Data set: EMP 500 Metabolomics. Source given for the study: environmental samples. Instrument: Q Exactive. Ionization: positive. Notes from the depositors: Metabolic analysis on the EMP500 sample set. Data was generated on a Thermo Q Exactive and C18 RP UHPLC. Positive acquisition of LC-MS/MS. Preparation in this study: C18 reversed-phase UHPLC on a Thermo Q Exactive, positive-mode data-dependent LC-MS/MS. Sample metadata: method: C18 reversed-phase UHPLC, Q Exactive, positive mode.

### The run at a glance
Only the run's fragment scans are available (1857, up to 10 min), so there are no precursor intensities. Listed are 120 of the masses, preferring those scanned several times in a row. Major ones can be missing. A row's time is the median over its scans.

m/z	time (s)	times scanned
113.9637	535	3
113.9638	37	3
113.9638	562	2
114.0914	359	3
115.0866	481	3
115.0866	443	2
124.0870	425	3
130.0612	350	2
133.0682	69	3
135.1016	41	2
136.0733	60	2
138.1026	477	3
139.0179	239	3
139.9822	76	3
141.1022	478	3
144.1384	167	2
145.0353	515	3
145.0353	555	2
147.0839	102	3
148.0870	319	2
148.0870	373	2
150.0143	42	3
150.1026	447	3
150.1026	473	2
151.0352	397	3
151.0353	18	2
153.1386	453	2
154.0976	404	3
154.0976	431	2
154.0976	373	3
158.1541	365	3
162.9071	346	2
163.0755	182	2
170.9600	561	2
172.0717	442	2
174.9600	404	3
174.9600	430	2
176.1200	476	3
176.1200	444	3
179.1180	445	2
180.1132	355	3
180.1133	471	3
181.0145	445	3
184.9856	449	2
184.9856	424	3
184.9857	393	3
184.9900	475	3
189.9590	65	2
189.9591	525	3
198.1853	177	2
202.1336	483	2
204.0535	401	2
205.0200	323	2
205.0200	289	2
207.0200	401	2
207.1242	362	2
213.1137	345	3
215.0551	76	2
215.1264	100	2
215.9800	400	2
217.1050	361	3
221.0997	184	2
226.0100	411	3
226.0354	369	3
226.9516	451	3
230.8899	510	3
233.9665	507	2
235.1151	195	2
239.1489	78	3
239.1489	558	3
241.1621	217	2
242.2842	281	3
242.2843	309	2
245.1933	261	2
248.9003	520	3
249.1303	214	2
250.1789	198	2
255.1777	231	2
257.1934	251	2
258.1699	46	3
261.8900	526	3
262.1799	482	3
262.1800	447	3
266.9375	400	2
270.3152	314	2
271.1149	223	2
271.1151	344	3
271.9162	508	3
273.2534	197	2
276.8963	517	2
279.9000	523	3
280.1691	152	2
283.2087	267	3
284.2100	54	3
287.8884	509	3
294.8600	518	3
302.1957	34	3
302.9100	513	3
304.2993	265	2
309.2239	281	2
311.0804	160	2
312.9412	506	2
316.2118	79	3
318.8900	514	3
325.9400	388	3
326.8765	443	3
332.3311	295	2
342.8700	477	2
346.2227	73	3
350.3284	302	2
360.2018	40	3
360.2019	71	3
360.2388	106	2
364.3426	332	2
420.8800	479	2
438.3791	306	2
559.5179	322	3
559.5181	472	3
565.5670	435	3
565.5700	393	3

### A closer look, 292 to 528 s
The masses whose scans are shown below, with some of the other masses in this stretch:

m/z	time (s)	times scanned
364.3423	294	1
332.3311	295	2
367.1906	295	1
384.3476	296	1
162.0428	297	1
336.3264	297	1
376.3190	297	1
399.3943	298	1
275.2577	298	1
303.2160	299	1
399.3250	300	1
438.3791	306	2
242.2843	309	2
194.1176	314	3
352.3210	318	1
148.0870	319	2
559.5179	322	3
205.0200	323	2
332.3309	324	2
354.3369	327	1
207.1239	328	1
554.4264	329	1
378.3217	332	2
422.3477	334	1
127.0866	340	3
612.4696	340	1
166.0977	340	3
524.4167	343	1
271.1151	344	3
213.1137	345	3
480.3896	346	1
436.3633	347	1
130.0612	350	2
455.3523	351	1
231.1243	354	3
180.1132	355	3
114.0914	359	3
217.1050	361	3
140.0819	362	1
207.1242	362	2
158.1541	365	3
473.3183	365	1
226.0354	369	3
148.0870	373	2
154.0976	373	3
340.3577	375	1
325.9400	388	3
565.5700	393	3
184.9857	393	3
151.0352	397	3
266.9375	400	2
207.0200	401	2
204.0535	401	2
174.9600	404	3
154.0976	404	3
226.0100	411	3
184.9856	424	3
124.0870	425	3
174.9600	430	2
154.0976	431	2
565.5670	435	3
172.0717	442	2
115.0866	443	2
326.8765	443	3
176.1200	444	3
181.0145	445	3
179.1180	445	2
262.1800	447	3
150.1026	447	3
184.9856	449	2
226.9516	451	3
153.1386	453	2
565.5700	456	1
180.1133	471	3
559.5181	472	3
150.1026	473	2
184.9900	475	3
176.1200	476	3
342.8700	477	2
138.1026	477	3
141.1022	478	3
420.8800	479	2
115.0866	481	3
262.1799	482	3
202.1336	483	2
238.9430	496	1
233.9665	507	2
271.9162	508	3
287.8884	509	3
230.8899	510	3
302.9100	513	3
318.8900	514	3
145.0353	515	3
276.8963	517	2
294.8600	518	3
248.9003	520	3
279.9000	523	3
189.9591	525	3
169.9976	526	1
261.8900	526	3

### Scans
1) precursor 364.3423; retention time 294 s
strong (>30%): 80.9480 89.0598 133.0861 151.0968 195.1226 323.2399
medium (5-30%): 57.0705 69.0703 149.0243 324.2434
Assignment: Ion C20H46NO4+, likely [M+NH4]+ of C20H42O4; structure open. Estimated probability 0.79.
Chance of each structure for C20H42O4 [M+NH4]+:
  2-[2-(2-tetradecoxyethoxy)ethoxy]ethanol, CCCCCCCCCCCCCCOCCOCCOCCO, p=46%
  2-[2-(2-tetradecan-7-yloxyethoxy)ethoxy]ethanol, CCCCCCCC(CCCCCC)OCCOCCOCCO, p=4%
  1-[2-[2-(2-heptoxyethoxy)ethoxy]ethoxy]heptane, CCCCCCCOCCOCCOCCOCCCCCCC, p=4%
  2-[2-(2-tetradecan-4-yloxyethoxy)ethoxy]ethanol, CCCCCCCCCCC(CCC)OCCOCCOCCO, p=3%
  none of these, p=43%
Peak assignments:
  m/z 57.0705 C4H9+
  m/z 69.0703 C5H9+
  m/z 151.0968 C6H15O4+

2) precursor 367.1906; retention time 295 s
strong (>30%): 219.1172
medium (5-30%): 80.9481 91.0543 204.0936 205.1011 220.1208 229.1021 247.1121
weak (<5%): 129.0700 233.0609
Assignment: Ion C23H27O4+, likely [M+H]+ of C23H26O4; structure open. Estimated probability 0.84.
Peak assignments:
  m/z 91.0543 C7H7+
  m/z 129.0700 C10H9+
  m/z 205.1011 C16H13+
  m/z 219.1172 C17H15+
  m/z 247.1121 C18H15O+

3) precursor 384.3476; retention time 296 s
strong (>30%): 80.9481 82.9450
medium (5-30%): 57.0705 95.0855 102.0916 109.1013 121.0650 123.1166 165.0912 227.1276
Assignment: Ion formula probably C23H46NO3+. Some main peaks are unassigned, so the spectrum may be mixed.

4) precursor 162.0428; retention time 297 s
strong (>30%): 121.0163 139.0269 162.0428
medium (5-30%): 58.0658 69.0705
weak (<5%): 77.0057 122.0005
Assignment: Reads as calcium adduct ion (CaC2H10N4O2+). Estimated probability 0.67.

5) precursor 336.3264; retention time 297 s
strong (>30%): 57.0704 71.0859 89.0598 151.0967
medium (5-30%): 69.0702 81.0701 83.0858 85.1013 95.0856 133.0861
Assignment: The ion is C22H42NO+. A better scan would help confirm this. Estimated probability 0.91.
Peak assignments:
  m/z 57.0704 C4H9+
  m/z 69.0702 C5H9+
  m/z 71.0859 C5H11+
  m/z 81.0701 C6H9+
  m/z 83.0858 C6H11+
  m/z 85.1013 C6H13+
  m/z 95.0856 C7H11+

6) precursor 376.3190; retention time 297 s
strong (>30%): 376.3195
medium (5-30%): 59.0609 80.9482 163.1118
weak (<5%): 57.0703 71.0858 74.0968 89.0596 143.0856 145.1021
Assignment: Ion formula probably C24H42NO2+. A better scan would help confirm this. Estimated probability 0.58.
Peak assignments:
  m/z 57.0703 C4H9+
  m/z 71.0858 C5H11+
  m/z 74.0968 C4H12N+
  m/z 143.0856 C11H11+
  m/z 145.1021 C11H13+
  m/z 163.1118 C11H15O+
  m/z 376.3195 precursor

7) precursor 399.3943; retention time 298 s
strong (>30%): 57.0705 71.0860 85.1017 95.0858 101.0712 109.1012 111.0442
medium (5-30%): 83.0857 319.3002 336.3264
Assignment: Small ions: 109.1012 C8H13+, 101.0712 C4H9N2O+, 95.0858 C7H11+, 85.1017 C6H13+, 83.0857 C6H11+, 71.0860 C5H11+, 57.0705 C4H9+. Formula candidates: C24H51N2O2+, score 0.44.

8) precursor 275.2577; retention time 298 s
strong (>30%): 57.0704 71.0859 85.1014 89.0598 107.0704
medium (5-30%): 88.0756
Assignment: [M+H]+ of C16H34O3; probably 2-(2-dodecoxyethoxy)ethanol, CCCCCCCCCCCCOCCOCCO or a near isomer. Estimated probability 0.77.
Peak assignments:
  m/z 57.0704 C4H9+
  m/z 71.0859 C5H11+
  m/z 85.1014 C6H13+
  m/z 107.0704 C4H11O3+

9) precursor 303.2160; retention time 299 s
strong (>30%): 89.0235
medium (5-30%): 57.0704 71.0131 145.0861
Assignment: [M+H]+ of C16H30O5; best candidate, uncertain: dibutyl 2-butoxybutanedioate, CCCCOC(=O)CC(OCCCC)C(=O)OCCCC. Estimated probability 0.60.
Chance of each structure for C16H30O5 [M+H]+:
  dibutyl 2-butoxybutanedioate, CCCCOC(=O)CC(OCCCC)C(=O)OCCCC, p=60%
  bis(2-methylpropyl) 2-(2-methylpropoxy)butanedioate, CC(C)COC(=O)CC(OCC(C)C)C(=O)OCC(C)C, p=9%
  none of these, p=31%
Peak assignments:
  m/z 57.0704 C4H9+
  m/z 71.0131 C3H3O2+
  m/z 89.0235 C3H5O3+
  m/z 145.0861 C7H13O3+

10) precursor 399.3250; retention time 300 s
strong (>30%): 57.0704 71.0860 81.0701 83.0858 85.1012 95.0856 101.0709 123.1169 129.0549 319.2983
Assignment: Ion formula probably C27H43O2+. A better scan would help confirm this. Estimated probability 0.84.
Peak assignments:
  m/z 57.0704 C4H9+
  m/z 71.0860 C5H11+
  m/z 81.0701 C6H9+
  m/z 83.0858 C6H11+
  m/z 85.1012 C6H13+
  m/z 95.0856 C7H11+
  m/z 123.1169 C9H15+
  m/z 319.2983 C22H39O+ (loss of C5H4O)

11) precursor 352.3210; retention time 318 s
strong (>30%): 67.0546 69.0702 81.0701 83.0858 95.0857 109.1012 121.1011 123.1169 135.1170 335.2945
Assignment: A weak lead: FA 22:3, C22H38O2, [M+NH4]+. Estimated probability 0.53.
Peak assignments:
  m/z 67.0546 C5H7+
  m/z 69.0702 C5H9+
  m/z 81.0701 C6H9+
  m/z 83.0858 C6H11+
  m/z 95.0857 C7H11+
  m/z 109.1012 C8H13+
  m/z 121.1011 C9H13+
  m/z 123.1169 C9H15+
  m/z 135.1170 C10H15+
  m/z 335.2945 C22H39O2+ (loss of NH3)

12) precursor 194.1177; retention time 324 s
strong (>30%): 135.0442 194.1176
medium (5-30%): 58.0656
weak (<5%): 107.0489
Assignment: Ion C11H16NO2+, likely [M]+ of C11H16NO2; structure open. Estimated probability 0.88.
Chance of each structure for C11H16NO2 [M]+:
  (4-carboxyphenyl)methyl-trimethylazanium, C[N+](C)(C)Cc1ccc(C(=O)O)cc1, p=57%
  (3-carboxyphenyl)methyl-trimethylazanium, C[N+](C)(C)Cc1cccc(C(=O)O)c1, p=6%
  none of these, p=37%
Peak assignments:
  m/z 58.0656 C3H8N+
  m/z 107.0489 C7H7O+ (loss of C4H9NO)
  m/z 135.0442 C8H7O2+ (loss of C3H9N)
  m/z 194.1176 precursor

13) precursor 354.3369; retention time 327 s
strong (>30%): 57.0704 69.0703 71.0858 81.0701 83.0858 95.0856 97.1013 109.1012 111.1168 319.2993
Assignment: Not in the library, but it fragments like FA 22:1 amide offset by +15.9949 = +O. 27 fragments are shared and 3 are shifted. Ion C22H44NO2+, neutral C22H43NO2. Most simply an extra oxygen (hydroxylated or oxidized form), position undetermined. The link is tentative.
Peak assignments:
  m/z 57.0704 C4H9+
  m/z 69.0703 C5H9+
  m/z 71.0858 C5H11+
  m/z 81.0701 C6H9+
  m/z 83.0858 C6H11+
  m/z 95.0856 C7H11+
  m/z 97.1013 C7H13+
  m/z 109.1012 C8H13+
  m/z 111.1168 C8H15+
  m/z 319.2993 C22H39O+ (loss of H2O + NH3)

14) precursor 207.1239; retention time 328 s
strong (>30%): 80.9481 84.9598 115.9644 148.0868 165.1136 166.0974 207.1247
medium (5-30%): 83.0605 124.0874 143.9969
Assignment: The ion is C10H15N4O+. Estimated probability 1.00.
Peak assignments:
  m/z 83.0605 C4H7N2+
  m/z 124.0874 C6H10N3+ (loss of C4H5NO)
  m/z 148.0868 C8H10N3+ (loss of C2H5NO)
  m/z 165.1136 C8H13N4+ (loss of C2H2O)
  m/z 166.0974 C8H12N3O+ (loss of C2H3N)
  m/z 207.1247 precursor

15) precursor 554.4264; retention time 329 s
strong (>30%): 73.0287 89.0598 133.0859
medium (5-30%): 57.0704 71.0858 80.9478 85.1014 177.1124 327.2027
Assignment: Ion C28H60NO9+, likely [M+NH4]+ of C28H56O9; structure open. Estimated probability 0.99.
Chance of each structure for C28H56O9 [M+NH4]+:
  CCCCCCCCCCCCCC(=O)OCCOCCOCCOCCOCCOCCOCCO, p=25%
  none of these, p=75%
Peak assignments:
  m/z 57.0704 C4H9+
  m/z 71.0858 C5H11+
  m/z 73.0287 C3H5O2+
  m/z 85.1014 C6H13+
  m/z 89.0598 C4H9O2+
  m/z 133.0859 C6H13O3+
  m/z 177.1124 C8H17O4+
  m/z 327.2027 C14H31O8+

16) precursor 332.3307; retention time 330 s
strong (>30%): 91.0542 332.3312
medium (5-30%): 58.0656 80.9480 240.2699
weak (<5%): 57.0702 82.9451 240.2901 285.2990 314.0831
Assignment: [M]+ of C23H42N: Benzyl-dimethyl-tetradecylammonium, CCCCCCCCCCCCCC[N+](C)(C)Cc1ccccc1, or an isomer much like it. Estimated probability 0.93. Class: Benzene and substituted derivatives.
Peak assignments:
  m/z 57.0702 C4H9+
  m/z 58.0656 C3H8N+
  m/z 91.0542 C7H7+
  m/z 240.2699 C16H34N+ (loss of C7H8)
  m/z 332.3312 precursor

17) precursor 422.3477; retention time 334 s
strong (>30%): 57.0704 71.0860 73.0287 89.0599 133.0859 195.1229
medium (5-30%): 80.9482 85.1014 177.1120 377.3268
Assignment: Ion C22H48NO6+, likely [M+NH4]+ of C22H44O6; structure open. Estimated probability 0.94.
Chance of each structure for C22H44O6 [M+NH4]+:
  CCCCCCCCCCCCCOCCOCCOCCOCCOC=O (in silico), p=20%
  none of these, p=80%
Peak assignments:
  m/z 57.0704 C4H9+
  m/z 71.0860 C5H11+
  m/z 73.0287 C3H5O2+
  m/z 85.1014 C6H13+
  m/z 195.1229 C8H19O5+
  m/z 377.3268 C21H45O5+ (loss of CH3NO)

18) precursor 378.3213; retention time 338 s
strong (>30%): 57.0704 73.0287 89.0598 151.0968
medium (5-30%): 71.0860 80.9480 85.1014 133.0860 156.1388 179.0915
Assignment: Ion C20H44NO5+, likely [M+NH4]+ of C20H40O5; structure open. Estimated probability 0.96.
Chance of each structure for C20H40O5 [M+NH4]+:
  CCCCCCCCCCCCCOCCOCCOCCOC=O (in silico), p=17%
  none of these, p=83%
Peak assignments:
  m/z 57.0704 C4H9+
  m/z 71.0860 C5H11+
  m/z 73.0287 C3H5O2+
  m/z 85.1014 C6H13+
  m/z 151.0968 C6H15O4+
  m/z 156.1388 C9H18NO+
  m/z 179.0915 C7H15O5+

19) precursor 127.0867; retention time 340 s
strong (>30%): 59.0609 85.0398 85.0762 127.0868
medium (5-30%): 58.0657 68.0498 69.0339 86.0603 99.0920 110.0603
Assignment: The ion is C6H11N2O+. Estimated probability 1.00.
Peak assignments:
  m/z 58.0657 C3H8N+ (loss of C3H3NO)
  m/z 59.0609 C2H7N2+ (loss of C4H4O)
  m/z 68.0498 C4H6N+ (loss of C2H5NO)
  m/z 69.0339 C4H5O+ (loss of C2H6N2)
  m/z 85.0398 C3H5N2O+ (loss of C3H6)
  m/z 85.0762 C4H9N2+ (loss of C2H2O)
  m/z 86.0603 C4H8NO+ (loss of C2H3N)
  m/z 99.0920 C5H11N2+ (loss of CO)
  m/z 110.0603 C6H8NO+ (loss of NH3)
  m/z 127.0868 precursor

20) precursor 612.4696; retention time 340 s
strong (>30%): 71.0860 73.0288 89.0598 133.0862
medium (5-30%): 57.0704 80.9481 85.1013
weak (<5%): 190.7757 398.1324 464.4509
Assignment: Ion C31H66NO10+, likely [M+NH4]+ of C31H62O10; structure open. Estimated probability 0.96.
Peak assignments:
  m/z 57.0704 C4H9+
  m/z 71.0860 C5H11+
  m/z 73.0288 C3H5O2+
  m/z 85.1013 C6H13+
  m/z 89.0598 C4H9O2+
  m/z 133.0862 C6H13O3+

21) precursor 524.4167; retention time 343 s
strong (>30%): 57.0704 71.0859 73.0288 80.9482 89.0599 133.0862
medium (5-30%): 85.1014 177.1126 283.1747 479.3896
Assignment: Ion C27H58NO8+, likely [M+NH4]+ of C27H54O8; structure open. Estimated probability 0.95.
Chance of each structure for C27H54O8 [M+NH4]+:
  CCCCCCCCCCCCCCOCCOCCOCCOCCOCCOCCOC=O (in silico), p=14%
  none of these, p=86%
Peak assignments:
  m/z 57.0704 C4H9+
  m/z 71.0859 C5H11+
  m/z 73.0288 C3H5O2+
  m/z 85.1014 C6H13+
  m/z 283.1747 C12H27O7+

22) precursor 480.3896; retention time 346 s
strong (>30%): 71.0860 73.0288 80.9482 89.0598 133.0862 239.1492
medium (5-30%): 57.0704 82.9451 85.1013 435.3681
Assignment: Ion C25H54NO7+, likely [M+NH4]+ of C25H50O7; structure open. Estimated probability 0.94. Class: Carboxylic acids and derivatives.
Chance of each structure for C25H50O7 [M+NH4]+:
  CCCCCCCCCCCCCCOCCOCCOCCOCCOCCOC=O (in silico), p=11%
  CCCCCCCCCCCCCOCCOCCOCCOCCOCCOC(C)=O, p=5%
  none of these, p=84%
Peak assignments:
  m/z 57.0704 C4H9+
  m/z 71.0860 C5H11+
  m/z 73.0288 C3H5O2+
  m/z 85.1013 C6H13+
  m/z 239.1492 C10H23O6+
  m/z 435.3681 C24H51O6+ (loss of CH3NO)

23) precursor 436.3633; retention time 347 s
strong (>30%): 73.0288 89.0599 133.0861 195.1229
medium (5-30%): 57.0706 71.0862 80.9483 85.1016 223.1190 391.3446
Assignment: Ion C23H50NO6+, likely [M+NH4]+ of C23H46O6; structure open. Estimated probability 0.90.
Chance of each structure for C23H46O6 [M+NH4]+:
  CCCCCCCCCCCCCCOCCOCCOCCOCCOC=O (in silico), p=21%
  none of these, p=79%
Peak assignments:
  m/z 57.0706 C4H9+
  m/z 71.0862 C5H11+
  m/z 73.0288 C3H5O2+
  m/z 85.1016 C6H13+
  m/z 195.1229 C8H19O5+
  m/z 223.1190 C9H19O6+

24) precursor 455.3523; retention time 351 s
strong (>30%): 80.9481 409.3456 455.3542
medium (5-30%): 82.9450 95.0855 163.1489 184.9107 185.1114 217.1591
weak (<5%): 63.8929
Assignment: Ion C30H47O3+, likely [M+H]+ of C30H46O3; structure open. Estimated probability 0.74.
Chance of each structure for C30H46O3 [M+H]+:
  Moronic acid, CC1(C)C=C2C3CCC4C5(C)CCC(=O)C(C)(C)C5CCC4(C)C3(C)CCC2(C(=O)O)CC1, p=32%
  none of these, p=68%
Peak assignments:
  m/z 95.0855 C7H11+
  m/z 163.1489 C12H19+
  m/z 217.1591 C15H21O+
  m/z 409.3456 C29H45O+ (loss of CH2O2)
  m/z 455.3542 precursor

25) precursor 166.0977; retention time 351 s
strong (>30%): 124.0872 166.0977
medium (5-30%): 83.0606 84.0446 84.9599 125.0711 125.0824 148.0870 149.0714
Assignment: Ion C8H12N3O+, likely [M+H]+ of C8H11N3O; structure open. Estimated probability 0.87.
Chance of each structure for C8H11N3O [M+H]+:
  N-(2,5-dimethylpyrimidin-4-yl)acetamide, CC(=O)Nc1nc(C)ncc1C (in silico), p=9%
  CC(=O)Nc1cnc(C)nc1C (in silico), p=4%
  CC(=O)Nc1nc(C)cnc1C (in silico), p=4%
  none of these, p=83%
Peak assignments:
  m/z 83.0606 C4H7N2+ (loss of C4H5NO)
  m/z 84.0446 C4H6NO+ (loss of C4H6N2)
  m/z 124.0872 C6H10N3+ (loss of C2H2O)
  m/z 125.0711 C6H9N2O+ (loss of C2H3N)
  m/z 148.0870 C8H10N3+ (loss of H2O)
  m/z 149.0714 C8H9N2O+ (loss of NH3)
  m/z 166.0977 precursor

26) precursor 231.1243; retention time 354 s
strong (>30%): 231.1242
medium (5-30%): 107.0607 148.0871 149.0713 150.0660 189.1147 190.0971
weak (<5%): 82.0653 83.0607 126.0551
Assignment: The ion is C12H15N4O+. Estimated probability 1.00.
Peak assignments:
  m/z 82.0653 C5H8N+
  m/z 83.0607 C4H7N2+
  m/z 107.0607 C6H7N2+
  m/z 148.0871 C8H10N3+ (loss of C4H5NO)
  m/z 149.0713 C8H9N2O+ (loss of C4H6N2)
  m/z 150.0660 C7H8N3O+ (loss of C5H7N)
  m/z 190.0971 C10H12N3O+ (loss of C2H3N)
  m/z 231.1242 precursor

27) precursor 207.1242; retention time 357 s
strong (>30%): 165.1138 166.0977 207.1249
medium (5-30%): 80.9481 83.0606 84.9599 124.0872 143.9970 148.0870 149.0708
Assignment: The ion is C10H15N4O+. Estimated probability 0.95.
Peak assignments:
  m/z 83.0606 C4H7N2+
  m/z 124.0872 C6H10N3+ (loss of C4H5NO)
  m/z 148.0870 C8H10N3+ (loss of C2H5NO)
  m/z 149.0708 C8H9N2O+ (loss of C2H6N2)
  m/z 165.1138 C8H13N4+ (loss of C2H2O)
  m/z 166.0977 C8H12N3O+ (loss of C2H3N)
  m/z 207.1249 precursor

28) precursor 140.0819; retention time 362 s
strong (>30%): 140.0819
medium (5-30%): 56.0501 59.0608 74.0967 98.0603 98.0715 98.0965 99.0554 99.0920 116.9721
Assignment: The ion is C6H10N3O+. Estimated probability 0.99.
Peak assignments:
  m/z 56.0501 C3H6N+ (loss of C3H4N2O)
  m/z 59.0608 C2H7N2+ (loss of C4H3NO)
  m/z 98.0603 C5H8NO+ (loss of CH2N2)
  m/z 98.0715 C4H8N3+ (loss of C2H2O)
  m/z 99.0554 C4H7N2O+ (loss of C2H3N)
  m/z 140.0819 precursor

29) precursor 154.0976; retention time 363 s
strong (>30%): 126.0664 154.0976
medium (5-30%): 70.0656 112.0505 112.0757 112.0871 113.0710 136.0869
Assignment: Ion C7H12N3O+, likely [M+H]+ of C7H11N3O; structure open. Estimated probability 0.84.
Chance of each structure for C7H11N3O [M+H]+:
  N-Acetylhistamine, CC(=O)NCCc1c[nH]cn1, p=22%
  none of these, p=78%
Peak assignments:
  m/z 70.0656 C4H8N+ (loss of C3H4N2O)
  m/z 112.0505 C4H6N3O+ (loss of C3H6)
  m/z 112.0757 C6H10NO+ (loss of CH2N2)
  m/z 112.0871 C5H10N3+ (loss of C2H2O)
  m/z 113.0710 C5H9N2O+ (loss of C2H3N)
  m/z 126.0664 C5H8N3O+ (loss of C2H4)
  m/z 136.0869 C7H10N3+ (loss of H2O)
  m/z 154.0976 precursor

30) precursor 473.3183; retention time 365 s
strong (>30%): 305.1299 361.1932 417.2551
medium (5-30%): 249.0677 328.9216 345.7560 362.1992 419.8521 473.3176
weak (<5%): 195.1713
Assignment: Ion C29H46O3P+, likely [M+H]+ of C29H45O3P; structure open. Estimated probability 0.92. Class: Benzene and substituted derivatives.
Chance of each structure for C29H45O3P [M+H]+:
  CC(C)(C)c1ccc(OP(C)(=O)Oc2ccc(C(C)(C)C)cc2C(C)(C)C)c(C(C)(C)C)c1, p=25%
  bis(2,4-ditert-butylphenyl) methyl phosphite, COP(Oc1ccc(C(C)(C)C)cc1C(C)(C)C)Oc1ccc(C(C)(C)C)cc1C(C)(C)C, p=14%
  Cc1cc(C(C)(C)C)c(OP(O)Oc2ccc(C(C)(C)C)cc2C(C)(C)C)c(C(C)(C)C)c1, p=11%
  none of these, p=50%
Peak assignments:
  m/z 249.0677 C13H14O3P+
  m/z 305.1299 C17H22O3P+
  m/z 361.1932 C21H30O3P+
  m/z 417.2551 C25H38O3P+ (loss of C4H8)
  m/z 473.3176 precursor

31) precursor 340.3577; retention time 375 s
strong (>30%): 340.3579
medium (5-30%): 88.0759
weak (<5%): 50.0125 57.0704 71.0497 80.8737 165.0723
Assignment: Ion C22H46NO+, likely [M+H]+ of C22H45NO; structure open. Estimated probability 0.97.
Chance of each structure for C22H45NO [M+H]+:
  N-octadecylbutanamide, CCCCCCCCCCCCCCCCCCNC(=O)CCC, p=47%
  2-methyl-N-octadecylpropanamide, CCCCCCCCCCCCCCCCCCNC(=O)C(C)C, p=4%
  none of these, p=49%
Peak assignments:
  m/z 57.0704 C4H9+
  m/z 71.0497 C4H7O+
  m/z 88.0759 C4H10NO+
  m/z 340.3579 precursor

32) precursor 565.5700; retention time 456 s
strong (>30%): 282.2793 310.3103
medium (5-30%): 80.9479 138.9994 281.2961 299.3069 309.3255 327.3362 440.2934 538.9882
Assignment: [M+H]+ of C36H72N2O2; probably N-[2-(hexadecanoylamino)ethyl]octadecanamide, CCCCCCCCCCCCCCCCCC(=O)NCCNC(=O)CCCCCCCCCCCCCCC or a near isomer. Estimated probability 0.72.
Peak assignments:
  m/z 281.2961 C18H37N2+
  m/z 282.2793 C18H36NO+
  m/z 299.3069 C18H39N2O+
  m/z 309.3255 C20H41N2+
  m/z 310.3103 C20H40NO+
  m/z 327.3362 C20H43N2O+

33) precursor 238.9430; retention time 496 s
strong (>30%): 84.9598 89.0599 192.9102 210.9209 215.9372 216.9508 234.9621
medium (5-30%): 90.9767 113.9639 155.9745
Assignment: Likely inorganic or metal-containing ion. Estimated probability 0.80.

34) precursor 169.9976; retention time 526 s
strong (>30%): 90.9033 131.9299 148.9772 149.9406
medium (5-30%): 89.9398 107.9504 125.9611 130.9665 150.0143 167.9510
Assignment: Likely inorganic or metal-containing ion. Estimated probability 0.80.

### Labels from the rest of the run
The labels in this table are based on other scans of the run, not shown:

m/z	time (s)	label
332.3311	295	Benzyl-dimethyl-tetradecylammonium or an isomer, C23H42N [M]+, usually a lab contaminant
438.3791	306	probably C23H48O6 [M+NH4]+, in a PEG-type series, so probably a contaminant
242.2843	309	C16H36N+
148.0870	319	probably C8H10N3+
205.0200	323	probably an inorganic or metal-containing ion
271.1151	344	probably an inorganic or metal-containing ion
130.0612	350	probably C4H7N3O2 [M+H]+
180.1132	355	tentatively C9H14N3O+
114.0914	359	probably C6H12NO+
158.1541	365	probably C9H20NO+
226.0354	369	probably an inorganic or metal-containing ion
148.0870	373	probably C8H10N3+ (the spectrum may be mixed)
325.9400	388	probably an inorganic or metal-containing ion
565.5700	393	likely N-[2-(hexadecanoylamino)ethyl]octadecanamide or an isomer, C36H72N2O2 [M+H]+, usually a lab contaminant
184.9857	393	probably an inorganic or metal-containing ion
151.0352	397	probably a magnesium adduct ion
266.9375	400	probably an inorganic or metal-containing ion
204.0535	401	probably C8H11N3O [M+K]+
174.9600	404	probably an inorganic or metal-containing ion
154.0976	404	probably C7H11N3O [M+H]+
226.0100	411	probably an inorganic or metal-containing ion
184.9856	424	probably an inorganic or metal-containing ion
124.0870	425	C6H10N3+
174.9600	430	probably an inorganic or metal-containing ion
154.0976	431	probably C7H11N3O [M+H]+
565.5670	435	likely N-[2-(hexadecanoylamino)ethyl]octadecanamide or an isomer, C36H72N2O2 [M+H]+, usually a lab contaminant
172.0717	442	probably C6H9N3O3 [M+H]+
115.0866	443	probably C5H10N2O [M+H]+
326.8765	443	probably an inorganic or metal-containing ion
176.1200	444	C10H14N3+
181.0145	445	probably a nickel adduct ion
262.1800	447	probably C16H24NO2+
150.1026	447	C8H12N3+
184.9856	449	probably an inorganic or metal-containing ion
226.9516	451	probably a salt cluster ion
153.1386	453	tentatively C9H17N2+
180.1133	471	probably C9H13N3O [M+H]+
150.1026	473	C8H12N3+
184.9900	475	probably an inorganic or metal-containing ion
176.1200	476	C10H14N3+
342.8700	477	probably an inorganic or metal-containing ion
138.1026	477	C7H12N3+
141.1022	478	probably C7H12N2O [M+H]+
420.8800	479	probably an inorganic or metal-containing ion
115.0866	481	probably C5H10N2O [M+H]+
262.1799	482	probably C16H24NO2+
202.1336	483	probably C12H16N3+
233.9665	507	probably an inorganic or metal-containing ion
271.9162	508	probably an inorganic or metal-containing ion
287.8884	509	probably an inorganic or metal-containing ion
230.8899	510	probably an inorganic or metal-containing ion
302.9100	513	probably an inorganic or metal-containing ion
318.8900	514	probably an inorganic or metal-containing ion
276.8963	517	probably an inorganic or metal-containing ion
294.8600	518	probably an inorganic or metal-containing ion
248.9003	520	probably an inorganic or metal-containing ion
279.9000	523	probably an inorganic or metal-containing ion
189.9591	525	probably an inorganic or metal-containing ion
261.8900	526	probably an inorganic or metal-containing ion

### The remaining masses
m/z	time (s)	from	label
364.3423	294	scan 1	probably C20H42O4 [M+NH4]+
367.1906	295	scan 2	probably C23H26O4 [M+H]+
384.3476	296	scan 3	tentatively C23H46NO3+ (the spectrum may be mixed)
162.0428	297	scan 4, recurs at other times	probably a calcium adduct ion (perhaps background, or a peak's tail)
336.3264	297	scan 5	probably C22H42NO+
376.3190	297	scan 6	tentatively C24H42NO2+
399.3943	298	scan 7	not assigned
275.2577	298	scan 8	likely 2-(2-dodecoxyethoxy)ethanol or an isomer, C16H34O3 [M+H]+, usually a lab contaminant
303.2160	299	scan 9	tentatively dibutyl 2-butoxybutanedioate, C16H30O5 [M+H]+, usually a lab contaminant
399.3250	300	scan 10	tentatively C27H43O2+
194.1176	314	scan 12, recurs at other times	probably C11H16NO2 [M]+ (perhaps background, or a peak's tail)
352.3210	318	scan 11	tentatively FA 22:3, C22H38O2 [M+NH4]+
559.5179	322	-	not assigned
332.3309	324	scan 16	Benzyl-dimethyl-tetradecylammonium or an isomer, C23H42N [M]+, usually a lab contaminant
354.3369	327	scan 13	C22H44NO2+
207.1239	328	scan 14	C10H15N4O+
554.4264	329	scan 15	probably C28H56O9 [M+NH4]+
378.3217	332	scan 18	probably C20H40O5 [M+NH4]+
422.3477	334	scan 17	probably C22H44O6 [M+NH4]+
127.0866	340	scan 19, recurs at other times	C6H11N2O+ (perhaps background, or a peak's tail)
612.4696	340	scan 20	probably C31H62O10 [M+NH4]+
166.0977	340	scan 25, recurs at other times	probably C8H11N3O [M+H]+ (perhaps background, or a peak's tail)
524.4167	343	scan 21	probably C27H54O8 [M+NH4]+
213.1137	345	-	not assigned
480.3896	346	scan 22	probably C25H50O7 [M+NH4]+
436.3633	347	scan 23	probably C23H46O6 [M+NH4]+
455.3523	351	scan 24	probably C30H46O3 [M+H]+
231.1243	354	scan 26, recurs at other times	C12H15N4O+ (perhaps background, or a peak's tail)
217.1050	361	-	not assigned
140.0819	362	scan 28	C6H10N3O+
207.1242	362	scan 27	C10H15N4O+
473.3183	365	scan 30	probably C29H45O3P [M+H]+
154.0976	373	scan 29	probably C7H11N3O [M+H]+
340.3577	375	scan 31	probably C22H45NO [M+H]+
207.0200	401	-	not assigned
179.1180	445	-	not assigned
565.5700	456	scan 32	likely N-[2-(hexadecanoylamino)ethyl]octadecanamide or an isomer, C36H72N2O2 [M+H]+, usually a lab contaminant
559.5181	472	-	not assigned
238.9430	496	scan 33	probably an inorganic or metal-containing ion
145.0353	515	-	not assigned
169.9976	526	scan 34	probably an inorganic or metal-containing ion